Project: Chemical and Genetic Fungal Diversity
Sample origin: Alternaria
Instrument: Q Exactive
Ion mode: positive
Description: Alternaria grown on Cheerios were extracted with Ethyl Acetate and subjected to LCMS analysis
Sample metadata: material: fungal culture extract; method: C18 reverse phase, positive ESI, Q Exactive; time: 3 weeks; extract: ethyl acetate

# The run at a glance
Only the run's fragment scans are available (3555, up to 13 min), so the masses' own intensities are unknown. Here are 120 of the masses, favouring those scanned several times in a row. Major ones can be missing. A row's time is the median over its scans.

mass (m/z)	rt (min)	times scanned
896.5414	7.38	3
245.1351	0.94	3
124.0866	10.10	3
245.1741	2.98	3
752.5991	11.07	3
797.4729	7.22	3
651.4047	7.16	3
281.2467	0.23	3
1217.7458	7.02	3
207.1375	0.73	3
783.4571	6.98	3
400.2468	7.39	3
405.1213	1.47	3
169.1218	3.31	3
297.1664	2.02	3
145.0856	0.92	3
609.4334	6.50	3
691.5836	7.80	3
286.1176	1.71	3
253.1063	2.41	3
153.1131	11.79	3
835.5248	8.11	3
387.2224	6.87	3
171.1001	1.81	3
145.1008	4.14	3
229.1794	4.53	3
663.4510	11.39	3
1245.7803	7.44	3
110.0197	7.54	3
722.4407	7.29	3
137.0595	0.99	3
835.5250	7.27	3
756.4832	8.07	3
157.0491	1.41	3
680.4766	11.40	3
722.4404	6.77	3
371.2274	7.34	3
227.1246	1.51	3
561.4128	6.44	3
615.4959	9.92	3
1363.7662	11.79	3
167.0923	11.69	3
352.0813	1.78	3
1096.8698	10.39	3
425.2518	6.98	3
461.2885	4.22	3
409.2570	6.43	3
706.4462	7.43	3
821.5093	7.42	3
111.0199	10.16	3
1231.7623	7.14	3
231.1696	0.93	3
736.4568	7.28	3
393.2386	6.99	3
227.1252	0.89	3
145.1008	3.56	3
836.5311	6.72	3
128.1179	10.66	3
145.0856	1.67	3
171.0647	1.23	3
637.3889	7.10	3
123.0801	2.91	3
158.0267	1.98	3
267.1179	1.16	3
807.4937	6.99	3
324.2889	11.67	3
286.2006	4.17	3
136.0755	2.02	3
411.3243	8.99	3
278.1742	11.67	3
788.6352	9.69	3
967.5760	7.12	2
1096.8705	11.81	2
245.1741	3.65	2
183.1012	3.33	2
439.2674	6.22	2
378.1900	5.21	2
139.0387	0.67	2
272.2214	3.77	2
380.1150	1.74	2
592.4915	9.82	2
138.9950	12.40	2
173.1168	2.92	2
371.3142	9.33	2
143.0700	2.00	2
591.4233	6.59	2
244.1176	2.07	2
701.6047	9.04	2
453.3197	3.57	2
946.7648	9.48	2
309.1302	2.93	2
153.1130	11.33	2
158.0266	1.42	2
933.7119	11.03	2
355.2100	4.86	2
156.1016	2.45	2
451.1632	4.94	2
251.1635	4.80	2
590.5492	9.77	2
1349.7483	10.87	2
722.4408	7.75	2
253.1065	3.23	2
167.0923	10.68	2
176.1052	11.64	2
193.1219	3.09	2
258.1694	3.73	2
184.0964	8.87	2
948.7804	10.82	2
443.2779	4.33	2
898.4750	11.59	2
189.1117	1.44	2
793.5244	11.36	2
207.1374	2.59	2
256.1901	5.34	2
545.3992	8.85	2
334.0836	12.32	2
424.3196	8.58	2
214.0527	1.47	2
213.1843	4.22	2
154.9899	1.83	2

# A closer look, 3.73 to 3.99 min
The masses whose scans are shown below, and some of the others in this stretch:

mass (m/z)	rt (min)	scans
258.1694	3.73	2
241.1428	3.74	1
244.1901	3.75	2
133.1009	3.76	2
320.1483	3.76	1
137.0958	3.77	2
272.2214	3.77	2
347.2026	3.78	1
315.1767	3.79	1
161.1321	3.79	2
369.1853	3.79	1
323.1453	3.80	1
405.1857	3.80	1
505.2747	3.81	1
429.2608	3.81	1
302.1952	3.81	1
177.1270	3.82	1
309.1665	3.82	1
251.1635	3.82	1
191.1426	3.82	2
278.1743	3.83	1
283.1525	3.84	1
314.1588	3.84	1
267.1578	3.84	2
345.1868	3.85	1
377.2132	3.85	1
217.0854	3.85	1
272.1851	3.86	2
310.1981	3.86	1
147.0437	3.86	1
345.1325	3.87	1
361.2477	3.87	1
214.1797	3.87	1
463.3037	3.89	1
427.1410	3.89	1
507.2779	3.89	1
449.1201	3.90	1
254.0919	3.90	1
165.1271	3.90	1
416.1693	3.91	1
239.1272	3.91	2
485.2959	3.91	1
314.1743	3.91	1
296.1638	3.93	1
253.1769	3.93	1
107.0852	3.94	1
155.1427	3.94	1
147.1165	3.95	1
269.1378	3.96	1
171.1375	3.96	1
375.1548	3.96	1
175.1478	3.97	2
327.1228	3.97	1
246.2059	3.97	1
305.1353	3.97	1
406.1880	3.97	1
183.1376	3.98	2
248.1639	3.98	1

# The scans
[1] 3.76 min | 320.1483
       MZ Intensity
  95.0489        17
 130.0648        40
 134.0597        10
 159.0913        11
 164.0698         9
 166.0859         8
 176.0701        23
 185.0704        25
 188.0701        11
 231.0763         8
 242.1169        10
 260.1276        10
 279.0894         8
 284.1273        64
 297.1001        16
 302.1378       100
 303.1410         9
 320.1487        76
Ion C17H22NO5+, likely [M+H]+ of C17H21NO5; structure open.
Fragment ions:
- m/z 320.1487 precursor
- m/z 302.1378 C17H20NO4+ (H2O lost)
- m/z 284.1273 C17H18NO3+ (2 H2O lost)
- m/z 260.1276 C15H18NO3+ (C2H4O2 lost)
- m/z 242.1169 C15H16NO2+ (C2H6O3 lost)
- m/z 188.0701 C11H10NO2+
- m/z 176.0701 C10H10NO2+
- m/z 166.0859 C9H12NO2+
- m/z 164.0698 C9H10NO2+
- m/z 134.0597 C8H8NO+
- m/z 130.0648 C9H8N+
- m/z 95.0489 C6H7O+

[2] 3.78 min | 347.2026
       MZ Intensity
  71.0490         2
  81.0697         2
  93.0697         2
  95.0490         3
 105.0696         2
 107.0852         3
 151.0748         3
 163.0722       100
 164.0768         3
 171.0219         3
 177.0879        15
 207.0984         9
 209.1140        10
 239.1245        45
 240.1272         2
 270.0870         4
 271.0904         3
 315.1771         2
Tentatively COCNc1nc(N(COC)COC)nc(N(COC)COC)n1 (C13H26N6O5, [M+H]+).
Fragment ions:
- m/z 177.0879 C7H9N6+
- m/z 163.0722 C6H7N6+
Candidates for C13H26N6O5 [M+H]+, with the chance of each:
- COCNc1nc(N(COC)COC)nc(N(COC)COC)n1, p=67%
- not listed, p=33%

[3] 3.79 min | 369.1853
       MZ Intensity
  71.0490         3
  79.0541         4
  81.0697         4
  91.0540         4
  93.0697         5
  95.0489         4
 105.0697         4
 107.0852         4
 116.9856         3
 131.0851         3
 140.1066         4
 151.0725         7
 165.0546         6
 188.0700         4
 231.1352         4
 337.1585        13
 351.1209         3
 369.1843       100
Elutes with scan 2, and together they fit one molecule, C13H26N6O5, as [M+H]+ there and [M+Na]+ here. So this ion is probably C13H26N6NaO5+.
Fragment ions:
- m/z 369.1843 precursor
- m/z 337.1585 C12H22N6NaO4+ (CH4O lost)
- m/z 231.1352 C11H15N6+
- m/z 165.0546 C9H9O3+
- m/z 140.1066 C8H14NO+
- m/z 107.0852 C8H11+
- m/z 105.0697 C8H9+
- m/z 95.0489 C6H7O+
- m/z 93.0697 C7H9+
- m/z 91.0540 C7H7+
- m/z 81.0697 C6H9+
- m/z 79.0541 C6H7+
- m/z 71.0490 C4H7O+

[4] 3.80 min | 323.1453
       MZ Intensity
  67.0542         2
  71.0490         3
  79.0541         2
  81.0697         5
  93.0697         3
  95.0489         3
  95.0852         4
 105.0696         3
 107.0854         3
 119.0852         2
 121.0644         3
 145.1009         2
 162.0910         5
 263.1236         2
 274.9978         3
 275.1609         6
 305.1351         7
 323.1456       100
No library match. Formula: undetermined. Losses from the precursor: H2O to 305.1351, C2H4O2 to 263.1236. By mass alone: 145.1009 C11H13+, 121.0644 C8H9O+, 119.0852 C9H11+, 107.0854 C8H11+, 105.0696 C8H9+, 95.0852 C7H11+, 95.0489 C6H7O+, 93.0697 C7H9+, 81.0697 C6H9+, 79.0541 C6H7+, 71.0490 C4H7O+, 67.0542 C5H7+.

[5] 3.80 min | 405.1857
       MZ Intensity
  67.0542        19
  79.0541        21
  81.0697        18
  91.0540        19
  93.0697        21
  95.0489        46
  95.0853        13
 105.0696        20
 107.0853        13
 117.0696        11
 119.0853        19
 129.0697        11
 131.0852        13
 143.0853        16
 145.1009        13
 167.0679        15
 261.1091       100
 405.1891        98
Best ion formula, uncertain: C20H30NaO7+.
Fragment ions:
- m/z 405.1891 precursor
- m/z 261.1091 C13H18NaO4+
- m/z 167.0679 C7H12NaO3+
- m/z 145.1009 C11H13+
- m/z 143.0853 C11H11+
- m/z 131.0852 C10H11+
- m/z 129.0697 C10H9+
- m/z 119.0853 C9H11+
- m/z 117.0696 C9H9+
- m/z 107.0853 C8H11+
- m/z 105.0696 C8H9+
- m/z 95.0853 C7H11+
- m/z 95.0489 C6H7O+
- m/z 93.0697 C7H9+
- m/z 91.0540 C7H7+
- m/z 81.0697 C6H9+
- m/z 79.0541 C6H7+
- m/z 67.0542 C5H7+

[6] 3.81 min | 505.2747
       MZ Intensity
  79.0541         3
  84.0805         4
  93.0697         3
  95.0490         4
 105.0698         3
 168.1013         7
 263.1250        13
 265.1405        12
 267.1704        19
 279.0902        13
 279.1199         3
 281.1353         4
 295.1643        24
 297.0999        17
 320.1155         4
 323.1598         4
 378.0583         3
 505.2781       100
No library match. Formula: undetermined. By mass alone: 105.0698 C8H9+, 95.0490 C6H7O+, 93.0697 C7H9+, 84.0805 C5H10N+, 79.0541 C6H7+. Commonly read as 84.0805 (lysine or pipecolate immonium), though other structures fit.

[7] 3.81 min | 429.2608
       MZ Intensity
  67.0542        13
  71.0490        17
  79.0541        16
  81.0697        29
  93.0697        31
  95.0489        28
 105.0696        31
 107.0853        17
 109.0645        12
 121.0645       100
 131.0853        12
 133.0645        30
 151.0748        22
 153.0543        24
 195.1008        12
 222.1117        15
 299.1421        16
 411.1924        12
Best ion formula, uncertain: C26H37O5+. This scan alone may not settle the call.
Fragment ions:
- m/z 195.1008 C11H15O3+
- m/z 153.0543 C8H9O3+
- m/z 151.0748 C9H11O2+
- m/z 133.0645 C9H9O+
- m/z 131.0853 C10H11+
- m/z 121.0645 C8H9O+
- m/z 109.0645 C7H9O+
- m/z 107.0853 C8H11+
- m/z 105.0696 C8H9+
- m/z 95.0489 C6H7O+
- m/z 93.0697 C7H9+
- m/z 81.0697 C6H9+
- m/z 79.0541 C6H7+
- m/z 71.0490 C4H7O+
- m/z 67.0542 C5H7+

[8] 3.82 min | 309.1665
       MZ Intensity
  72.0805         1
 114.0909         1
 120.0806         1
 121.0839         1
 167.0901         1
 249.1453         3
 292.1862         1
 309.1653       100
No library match. Formula: undetermined. Losses from the precursor: C2H4O2 to 249.1453. By mass alone: 120.0806 C8H10N+, 114.0909 C6H12NO+, 72.0805 C4H10N+. Commonly read as 120.0806 (phenylalanine immonium), though other structures fit.

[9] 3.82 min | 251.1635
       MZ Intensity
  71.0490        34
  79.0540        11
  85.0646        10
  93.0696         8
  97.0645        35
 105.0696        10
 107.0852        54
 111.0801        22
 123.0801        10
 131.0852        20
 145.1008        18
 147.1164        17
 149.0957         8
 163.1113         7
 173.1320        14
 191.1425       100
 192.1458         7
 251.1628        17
Ion C15H23O3+, likely [M+H]+ of C15H22O3; structure open.
Fragment ions:
- m/z 251.1628 precursor
- m/z 191.1425 C13H19O+ (C2H4O2 lost)
- m/z 173.1320 C13H17+ (C2H6O3 lost)
- m/z 163.1113 C11H15O+ (C4H8O2 lost)
- m/z 149.0957 C10H13O+
- m/z 147.1164 C11H15+
- m/z 145.1008 C11H13+
- m/z 131.0852 C10H11+
- m/z 123.0801 C8H11O+
- m/z 111.0801 C7H11O+
- m/z 107.0852 C8H11+
- m/z 105.0696 C8H9+
- m/z 97.0645 C6H9O+
- m/z 93.0696 C7H9+
- m/z 85.0646 C5H9O+
- m/z 79.0540 C6H7+
- m/z 71.0490 C4H7O+

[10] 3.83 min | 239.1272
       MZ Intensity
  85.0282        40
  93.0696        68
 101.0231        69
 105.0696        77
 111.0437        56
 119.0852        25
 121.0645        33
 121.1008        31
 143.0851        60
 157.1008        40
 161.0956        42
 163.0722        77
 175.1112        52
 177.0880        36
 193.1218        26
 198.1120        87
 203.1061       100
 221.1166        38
Composition C13H19O4+; not identified further.
Fragment ions:
- m/z 221.1166 C13H17O3+ (H2O lost)
- m/z 203.1061 C13H15O2+ (2 H2O lost)
- m/z 193.1218 C12H17O2+ (CH2O2 lost)
- m/z 175.1112 C12H15O+ (CH2O2 + H2O lost)
- m/z 161.0956 C11H13O+ (C2H6O3 lost)
- m/z 157.1008 C12H13+
- m/z 143.0851 C11H11+
- m/z 121.0645 C8H9O+
- m/z 119.0852 C9H11+
- m/z 111.0437 C6H7O2+
- m/z 105.0696 C8H9+
- m/z 101.0231 C4H5O3+
- m/z 93.0696 C7H9+
- m/z 85.0282 C4H5O2+

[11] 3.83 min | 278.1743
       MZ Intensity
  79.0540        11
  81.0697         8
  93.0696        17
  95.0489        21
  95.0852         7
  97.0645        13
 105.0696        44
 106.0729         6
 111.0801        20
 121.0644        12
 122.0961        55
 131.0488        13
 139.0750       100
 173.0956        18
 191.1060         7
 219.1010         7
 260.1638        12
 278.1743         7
Composition C16H24NO3+; not identified further.
Fragment ions:
- m/z 278.1743 precursor
- m/z 260.1638 C16H22NO2+ (H2O lost)
- m/z 219.1010 C13H15O3+ (C3H9N lost)
- m/z 191.1060 C12H15O2+ (C4H9NO lost)
- m/z 173.0956 C12H13O+
- m/z 139.0750 C8H11O2+
- m/z 131.0488 C9H7O+
- m/z 121.0644 C8H9O+
- m/z 111.0801 C7H11O+
- m/z 105.0696 C8H9+
- m/z 97.0645 C6H9O+
- m/z 95.0852 C7H11+
- m/z 95.0489 C6H7O+
- m/z 93.0696 C7H9+
- m/z 81.0697 C6H9+
- m/z 79.0540 C6H7+

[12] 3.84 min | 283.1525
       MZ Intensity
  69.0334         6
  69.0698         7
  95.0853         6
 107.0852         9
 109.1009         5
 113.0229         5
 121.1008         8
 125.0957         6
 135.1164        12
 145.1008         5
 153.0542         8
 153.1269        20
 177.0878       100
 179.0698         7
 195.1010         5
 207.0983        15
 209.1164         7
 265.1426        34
Best ion formula, uncertain: C15H23O5+. This scan alone may not settle the call. Much of the strong signal is not assigned to this ion.

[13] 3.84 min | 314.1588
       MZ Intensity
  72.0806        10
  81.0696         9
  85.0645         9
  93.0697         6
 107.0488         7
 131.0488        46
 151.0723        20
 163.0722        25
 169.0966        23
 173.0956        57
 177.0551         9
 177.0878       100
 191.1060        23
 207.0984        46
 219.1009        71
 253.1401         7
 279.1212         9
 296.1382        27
Ion C15H24NO6+, likely [M+NH4]+ of C15H20O6; structure open. Much of the strong signal is not assigned to this ion.

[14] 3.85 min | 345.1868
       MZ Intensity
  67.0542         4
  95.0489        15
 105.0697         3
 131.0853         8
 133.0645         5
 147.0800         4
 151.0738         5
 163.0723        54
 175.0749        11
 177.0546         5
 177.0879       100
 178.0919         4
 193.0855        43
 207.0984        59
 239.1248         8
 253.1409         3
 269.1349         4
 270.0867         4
Best ion formula, uncertain: C15H30NaO7+. This ion alone may not settle the call.
Fragment ions:
- m/z 269.1349 C12H22NaO5+ (C3H8O2 lost)
- m/z 239.1248 C11H20NaO4+
- m/z 175.0749 C11H11O2+
- m/z 133.0645 C9H9O+
- m/z 131.0853 C10H11+
- m/z 95.0489 C6H7O+

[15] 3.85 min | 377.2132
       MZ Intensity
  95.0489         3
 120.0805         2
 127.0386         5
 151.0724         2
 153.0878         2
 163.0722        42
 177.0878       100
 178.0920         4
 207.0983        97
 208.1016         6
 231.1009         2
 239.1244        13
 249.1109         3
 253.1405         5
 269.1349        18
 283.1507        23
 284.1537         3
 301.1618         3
[M+H]+ of C14H28N6O6; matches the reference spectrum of COCN(CO)c1nc(N(COC)COC)nc(N(COC)COC)n1.
Fragment ions:
- m/z 301.1618 C11H21N6O4+ (C3H8O2 lost)
- m/z 283.1507 C11H19N6O3+
- m/z 207.0983 C8H11N6O+
- m/z 177.0878 C7H9N6+
- m/z 163.0722 C6H7N6+
- m/z 95.0489 C6H7O+

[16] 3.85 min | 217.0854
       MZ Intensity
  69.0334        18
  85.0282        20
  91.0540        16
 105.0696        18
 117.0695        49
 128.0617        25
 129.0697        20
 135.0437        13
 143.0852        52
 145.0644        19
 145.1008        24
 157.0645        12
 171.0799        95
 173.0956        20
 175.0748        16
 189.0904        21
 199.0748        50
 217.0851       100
Composition C13H13O3+; not identified further.
Fragment ions:
- m/z 217.0851 precursor
- m/z 199.0748 C13H11O2+ (H2O lost)
- m/z 189.0904 C12H13O2+ (CO lost)
- m/z 175.0748 C11H11O2+ (C2H2O lost)
- m/z 173.0956 C12H13O+ (CO2 lost)
- m/z 171.0799 C12H11O+ (CH2O2 lost)
- m/z 157.0645 C11H9O+ (C2H4O2 lost)
- m/z 145.1008 C11H13+ (C2O3 lost)
- m/z 145.0644 C10H9O+ (C3H4O2 lost)
- m/z 143.0852 C11H11+ (C2H2O3 lost)
- m/z 135.0437 C8H7O2+ (C5H6O lost)
- m/z 129.0697 C10H9+ (C3H4O3 lost)
- m/z 128.0617 C10H8+•
- m/z 117.0695 C9H9+
- m/z 105.0696 C8H9+
- m/z 91.0540 C7H7+
- m/z 85.0282 C4H5O2+
- m/z 69.0334 C4H5O+

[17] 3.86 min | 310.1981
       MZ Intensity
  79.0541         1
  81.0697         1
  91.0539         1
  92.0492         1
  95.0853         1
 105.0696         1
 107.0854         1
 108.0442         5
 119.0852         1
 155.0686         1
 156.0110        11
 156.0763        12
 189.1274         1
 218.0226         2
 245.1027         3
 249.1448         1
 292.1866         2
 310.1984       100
Best ion formula, uncertain: C15H29NNaO4+. This ion alone may not settle the call.

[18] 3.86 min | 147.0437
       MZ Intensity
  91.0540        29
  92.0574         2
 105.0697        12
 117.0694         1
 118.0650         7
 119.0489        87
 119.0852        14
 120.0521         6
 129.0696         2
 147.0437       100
Composition C9H7O2+; not identified further.
Fragment ions:
- m/z 147.0437 precursor
- m/z 119.0489 C8H7O+ (CO lost)
- m/z 91.0540 C7H7+ (C2O2 lost)

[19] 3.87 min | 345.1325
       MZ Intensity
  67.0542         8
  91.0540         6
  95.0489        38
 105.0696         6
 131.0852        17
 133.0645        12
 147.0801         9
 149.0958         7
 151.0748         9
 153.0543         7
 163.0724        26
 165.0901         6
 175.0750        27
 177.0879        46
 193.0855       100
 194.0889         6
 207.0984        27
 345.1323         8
Composition C19H21O6+; not identified further.
Fragment ions:
- m/z 345.1323 precursor
- m/z 193.0855 C11H13O3+
- m/z 175.0750 C11H11O2+
- m/z 165.0901 C10H13O2+
- m/z 153.0543 C8H9O3+
- m/z 151.0748 C9H11O2+
- m/z 149.0958 C10H13O+
- m/z 147.0801 C10H11O+
- m/z 133.0645 C9H9O+
- m/z 131.0852 C10H11+
- m/z 105.0696 C8H9+
- m/z 95.0489 C6H7O+
- m/z 91.0540 C7H7+
- m/z 67.0542 C5H7+

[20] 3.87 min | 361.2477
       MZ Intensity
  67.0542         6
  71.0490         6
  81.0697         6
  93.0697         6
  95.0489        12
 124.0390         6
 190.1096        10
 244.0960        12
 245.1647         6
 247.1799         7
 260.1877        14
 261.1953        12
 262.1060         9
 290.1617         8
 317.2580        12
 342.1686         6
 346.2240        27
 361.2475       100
Best ion formula, uncertain: C21H33N2O3+.
Fragment ions:
- m/z 361.2475 precursor
- m/z 346.2240 C20H30N2O3+•
- m/z 317.2580 C20H33N2O+ (CO2 lost)
- m/z 290.1617 C16H22N2O3+•
- m/z 261.1953 C16H25N2O+
- m/z 260.1877 C16H24N2O+•
- m/z 247.1799 C15H23N2O+
- m/z 245.1647 C15H21N2O+
- m/z 190.1096 C11H14N2O+•
- m/z 124.0390 C6H6NO2+
- m/z 95.0489 C6H7O+
- m/z 93.0697 C7H9+
- m/z 81.0697 C6H9+
- m/z 71.0490 C4H7O+
- m/z 67.0542 C5H7+
Candidates for C21H32N2O3 [M+H]+, with the chance of each:
- Istaroxime, CC12CCC3C(CC(=O)C4CC(=NOCCN)CCC43C)C1CCC2=O, p=41%
- not listed, p=59%

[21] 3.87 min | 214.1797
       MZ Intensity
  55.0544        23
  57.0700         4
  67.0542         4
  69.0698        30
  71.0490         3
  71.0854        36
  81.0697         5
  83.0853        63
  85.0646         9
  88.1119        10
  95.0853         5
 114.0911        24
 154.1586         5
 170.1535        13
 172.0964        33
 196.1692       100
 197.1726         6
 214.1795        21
Best ion formula, uncertain: C12H24NO2+.
Fragment ions:
- m/z 214.1795 precursor
- m/z 196.1692 C12H22NO+ (H2O lost)
- m/z 170.1535 C10H20NO+ (C2H4O lost)
- m/z 154.1586 C10H20N+ (C2H4O2 lost)
- m/z 114.0911 C6H12NO+
- m/z 95.0853 C7H11+
- m/z 88.1119 C5H14N+
- m/z 85.0646 C5H9O+
- m/z 83.0853 C6H11+
- m/z 81.0697 C6H9+
- m/z 71.0854 C5H11+
- m/z 69.0698 C5H9+
- m/z 57.0700 C4H9+
- m/z 55.0544 C4H7+

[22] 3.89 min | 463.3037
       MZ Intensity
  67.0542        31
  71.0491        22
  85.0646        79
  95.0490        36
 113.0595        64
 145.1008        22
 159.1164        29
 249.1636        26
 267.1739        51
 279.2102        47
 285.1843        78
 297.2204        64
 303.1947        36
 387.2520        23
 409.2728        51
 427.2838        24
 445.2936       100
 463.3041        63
Composition C27H43O6+; not identified further.
Fragment ions:
- m/z 463.3041 precursor
- m/z 445.2936 C27H41O5+ (H2O lost)
- m/z 427.2838 C27H39O4+ (2 H2O lost)
- m/z 409.2728 C27H37O3+ (3 H2O lost)
- m/z 387.2520 C24H35O4+ (C3H8O2 lost)
- m/z 303.1947 C19H27O3+
- m/z 297.2204 C21H29O+
- m/z 285.1843 C19H25O2+
- m/z 249.1636 C19H21+
- m/z 159.1164 C12H15+
- m/z 145.1008 C11H13+
- m/z 113.0595 C6H9O2+
- m/z 95.0490 C6H7O+
- m/z 85.0646 C5H9O+
- m/z 71.0491 C4H7O+
- m/z 67.0542 C5H7+

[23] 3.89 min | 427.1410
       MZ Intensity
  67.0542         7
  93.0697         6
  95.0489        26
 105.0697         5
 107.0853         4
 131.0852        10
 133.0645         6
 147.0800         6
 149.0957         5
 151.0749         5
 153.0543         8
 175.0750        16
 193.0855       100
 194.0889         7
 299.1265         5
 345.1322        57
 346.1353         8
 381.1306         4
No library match. Formula: undetermined. By mass alone: 153.0543 C8H9O3+, 149.0957 C10H13O+, 131.0852 C10H11+, 95.0489 C6H7O+, 93.0697 C7H9+, 67.0542 C5H7+.

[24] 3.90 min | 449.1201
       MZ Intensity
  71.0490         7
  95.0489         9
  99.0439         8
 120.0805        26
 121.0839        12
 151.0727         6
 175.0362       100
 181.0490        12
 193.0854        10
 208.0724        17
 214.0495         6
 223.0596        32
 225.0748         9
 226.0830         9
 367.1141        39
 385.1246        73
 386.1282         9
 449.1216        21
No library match. Formula: undetermined. By mass alone: 120.0805 C8H10N+, 99.0439 C5H7O2+, 95.0489 C6H7O+, 71.0490 C4H7O+. Commonly read as 120.0805 (phenylalanine immonium), though other structures fit.

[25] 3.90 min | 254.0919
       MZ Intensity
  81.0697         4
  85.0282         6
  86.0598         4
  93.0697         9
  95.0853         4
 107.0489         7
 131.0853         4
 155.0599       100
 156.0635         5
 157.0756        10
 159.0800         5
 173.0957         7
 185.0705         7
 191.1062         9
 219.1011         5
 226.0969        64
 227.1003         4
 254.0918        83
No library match. Ranked ion formulas (unconfirmed): C14H12N3O2+ 0.48. Losses from the precursor: CO to 226.0969. By mass alone: 157.0756 C10H9N2+, 107.0489 C7H7O+, 93.0697 C7H9+, 85.0282 C4H5O2+.

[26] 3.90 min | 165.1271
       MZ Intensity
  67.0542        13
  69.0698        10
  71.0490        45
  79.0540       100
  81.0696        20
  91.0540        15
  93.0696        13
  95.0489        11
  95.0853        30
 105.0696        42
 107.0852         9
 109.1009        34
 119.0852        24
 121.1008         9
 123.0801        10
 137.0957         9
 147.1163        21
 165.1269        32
Composition C11H17O+; not identified further.
Fragment ions:
- m/z 165.1269 precursor
- m/z 147.1163 C11H15+ (H2O lost)
- m/z 137.0957 C9H13O+ (C2H4 lost)
- m/z 123.0801 C8H11O+ (C3H6 lost)
- m/z 119.0852 C9H11+ (C2H6O lost)
- m/z 109.1009 C8H13+ (C3H4O lost)
- m/z 107.0852 C8H11+ (C3H6O lost)
- m/z 105.0696 C8H9+ (C3H8O lost)
- m/z 95.0853 C7H11+ (C4H6O lost)
- m/z 95.0489 C6H7O+ (C5H10 lost)
- m/z 93.0696 C7H9+ (C4H8O lost)
- m/z 91.0540 C7H7+ (C4H10O lost)
- m/z 81.0696 C6H9+ (C5H8O lost)
- m/z 79.0540 C6H7+ (C5H10O lost)
- m/z 71.0490 C4H7O+ (C7H10 lost)
- m/z 69.0698 C5H9+ (C6H8O lost)
- m/z 67.0542 C5H7+ (C6H10O lost)

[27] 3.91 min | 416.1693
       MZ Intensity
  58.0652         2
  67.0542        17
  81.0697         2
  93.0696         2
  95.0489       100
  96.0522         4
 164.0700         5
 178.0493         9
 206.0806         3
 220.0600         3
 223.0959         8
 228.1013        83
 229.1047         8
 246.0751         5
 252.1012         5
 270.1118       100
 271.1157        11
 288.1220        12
Composition C22H26NO7+; not identified further.
Fragment ions:
- m/z 288.1220 C16H18NO4+
- m/z 270.1118 C16H16NO3+
- m/z 252.1012 C16H14NO2+
- m/z 246.0751 C13H12NO4+
- m/z 228.1013 C14H14NO2+
- m/z 223.0959 C12H15O4+
- m/z 178.0493 C9H8NO3+
- m/z 164.0700 C9H10NO2+
- m/z 95.0489 C6H7O+
- m/z 67.0542 C5H7+

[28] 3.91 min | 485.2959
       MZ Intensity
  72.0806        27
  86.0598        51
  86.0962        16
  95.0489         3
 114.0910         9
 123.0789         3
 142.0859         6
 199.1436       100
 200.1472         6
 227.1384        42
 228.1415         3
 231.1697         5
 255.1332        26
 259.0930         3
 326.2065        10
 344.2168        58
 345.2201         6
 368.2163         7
Best ion formula, uncertain: C23H41N4O7+.
Fragment ions:
- m/z 368.2163 C18H30N3O5+
- m/z 344.2168 C16H30N3O5+
- m/z 326.2065 C16H28N3O4+
- m/z 255.1332 C12H19N2O4+
- m/z 231.1697 C11H23N2O3+
- m/z 227.1384 C11H19N2O3+
- m/z 199.1436 C10H19N2O2+
- m/z 142.0859 C7H12NO2+
- m/z 114.0910 C6H12NO+
- m/z 86.0962 C5H12N+
- m/z 86.0598 C4H8NO+
- m/z 72.0806 C4H10N+

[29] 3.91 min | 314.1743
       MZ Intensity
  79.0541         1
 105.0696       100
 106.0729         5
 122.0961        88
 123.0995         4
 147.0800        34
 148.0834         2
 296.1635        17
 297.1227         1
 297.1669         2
Composition C19H24NO3+; not identified further.
Fragment ions:
- m/z 296.1635 C19H22NO2+ (H2O lost)
- m/z 147.0800 C10H11O+
- m/z 122.0961 C8H12N+
- m/z 105.0696 C8H9+

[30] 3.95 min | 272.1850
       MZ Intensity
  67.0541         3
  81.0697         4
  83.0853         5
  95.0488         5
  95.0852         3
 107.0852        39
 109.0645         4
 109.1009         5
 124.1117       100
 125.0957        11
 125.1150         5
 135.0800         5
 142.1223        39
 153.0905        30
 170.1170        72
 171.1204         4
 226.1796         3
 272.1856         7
Ion C14H26NO4+, likely [M+H]+ of C14H25NO4; structure open.
Fragment ions:
- m/z 272.1856 precursor
- m/z 170.1170 C9H16NO2+
- m/z 153.0905 C9H13O2+
- m/z 142.1223 C8H16NO+
- m/z 135.0800 C9H11O+
- m/z 125.0957 C8H13O+
- m/z 124.1117 C8H14N+
- m/z 109.1009 C8H13+
- m/z 109.0645 C7H9O+
- m/z 107.0852 C8H11+
- m/z 95.0488 C6H7O+
- m/z 83.0853 C6H11+
- m/z 81.0697 C6H9+

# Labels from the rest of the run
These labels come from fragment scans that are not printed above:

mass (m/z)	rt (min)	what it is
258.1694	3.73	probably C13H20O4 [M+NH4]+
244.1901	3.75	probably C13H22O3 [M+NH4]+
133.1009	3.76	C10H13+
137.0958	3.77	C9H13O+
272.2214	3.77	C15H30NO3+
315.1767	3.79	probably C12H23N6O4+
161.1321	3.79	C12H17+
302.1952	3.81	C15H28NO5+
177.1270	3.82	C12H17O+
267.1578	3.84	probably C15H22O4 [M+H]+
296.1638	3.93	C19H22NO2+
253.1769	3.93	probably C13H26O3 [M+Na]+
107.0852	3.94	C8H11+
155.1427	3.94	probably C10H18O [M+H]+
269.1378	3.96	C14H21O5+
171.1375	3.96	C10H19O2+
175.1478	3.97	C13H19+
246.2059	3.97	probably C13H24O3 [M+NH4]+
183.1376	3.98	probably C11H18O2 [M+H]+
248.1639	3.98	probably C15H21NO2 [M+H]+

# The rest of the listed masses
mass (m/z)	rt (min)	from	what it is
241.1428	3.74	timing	probably [M+H]+ of the molecule that gives 258.1694 (C13H20O4)
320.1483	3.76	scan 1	probably C17H21NO5 [M+H]+
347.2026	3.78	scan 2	tentatively COCNc1nc(N(COC)COC)nc(N(COC)COC)n1, C13H26N6O5 [M+H]+, usually a lab contaminant
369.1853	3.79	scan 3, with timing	probably [M+Na]+ of the molecule that gives 347.2026 (tentatively COCNc1nc(N(COC)COC)nc(N(COC)COC)n1), usually a lab contaminant
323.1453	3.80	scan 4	unknown
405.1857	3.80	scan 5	tentatively C20H30NaO7+
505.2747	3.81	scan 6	unknown
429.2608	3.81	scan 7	tentatively C26H37O5+
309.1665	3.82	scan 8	unknown
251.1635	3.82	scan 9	probably C15H22O3 [M+H]+
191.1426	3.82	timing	probably [M+H-2H2O]+ of the molecule that gives 244.1901 (C13H22O3)
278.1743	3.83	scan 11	C16H24NO3+
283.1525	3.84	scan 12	tentatively C15H23O5+ (the spectrum may be mixed)
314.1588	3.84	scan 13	probably C15H20O6 [M+NH4]+ (the spectrum may be mixed)
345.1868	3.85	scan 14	tentatively C15H30NaO7+
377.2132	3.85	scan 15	putatively COCN(CO)c1nc(N(COC)COC)nc(N(COC)COC)n1, C14H28N6O6 [M+H]+, usually a lab contaminant
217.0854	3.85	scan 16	C13H13O3+
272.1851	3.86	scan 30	probably C14H25NO4 [M+H]+
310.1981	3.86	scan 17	tentatively C15H29NNaO4+
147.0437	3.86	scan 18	C9H7O2+
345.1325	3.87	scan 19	C19H21O6+
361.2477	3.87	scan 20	tentatively C21H33N2O3+
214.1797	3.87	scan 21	tentatively C12H24NO2+
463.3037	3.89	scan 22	C27H43O6+
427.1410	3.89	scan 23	unknown
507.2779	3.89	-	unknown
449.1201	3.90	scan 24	unknown
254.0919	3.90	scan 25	unknown
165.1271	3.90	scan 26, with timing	probably [M+H-H2O]+ of the molecule that gives 183.1376 (C11H18O2)
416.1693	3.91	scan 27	C22H26NO7+
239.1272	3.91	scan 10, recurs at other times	C13H19O4+ (perhaps background, or a peak's tail)
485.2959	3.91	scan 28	tentatively C23H41N4O7+
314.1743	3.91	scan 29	C19H24NO3+
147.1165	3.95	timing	probably [M+H-2H2O]+ of the molecule that gives 183.1376 (C11H18O2)
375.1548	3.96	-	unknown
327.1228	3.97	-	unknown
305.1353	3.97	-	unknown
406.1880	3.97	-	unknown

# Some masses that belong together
- At 3.73 min, 2 masses probably come from one molecule, C13H20O4: 258.1694 [M+NH4]+ and 241.1428 [M+H]+.
- At 3.75 min, 2 masses probably come from one molecule, C13H22O3: 244.1901 [M+NH4]+ and 191.1426 [M+H-2H2O]+.
- At 3.78 min, 2 masses probably come from one molecule, tentatively COCNc1nc(N(COC)COC)nc(N(COC)COC)n1 (C13H26N6O5), usually a lab contaminant: 347.2026 [M+H]+ and 369.1853 [M+Na]+.
- At 3.98 min, 3 masses probably come from one molecule, C11H18O2: 183.1376 [M+H]+, 165.1271 [M+H-H2O]+ and 147.1165 [M+H-2H2O]+.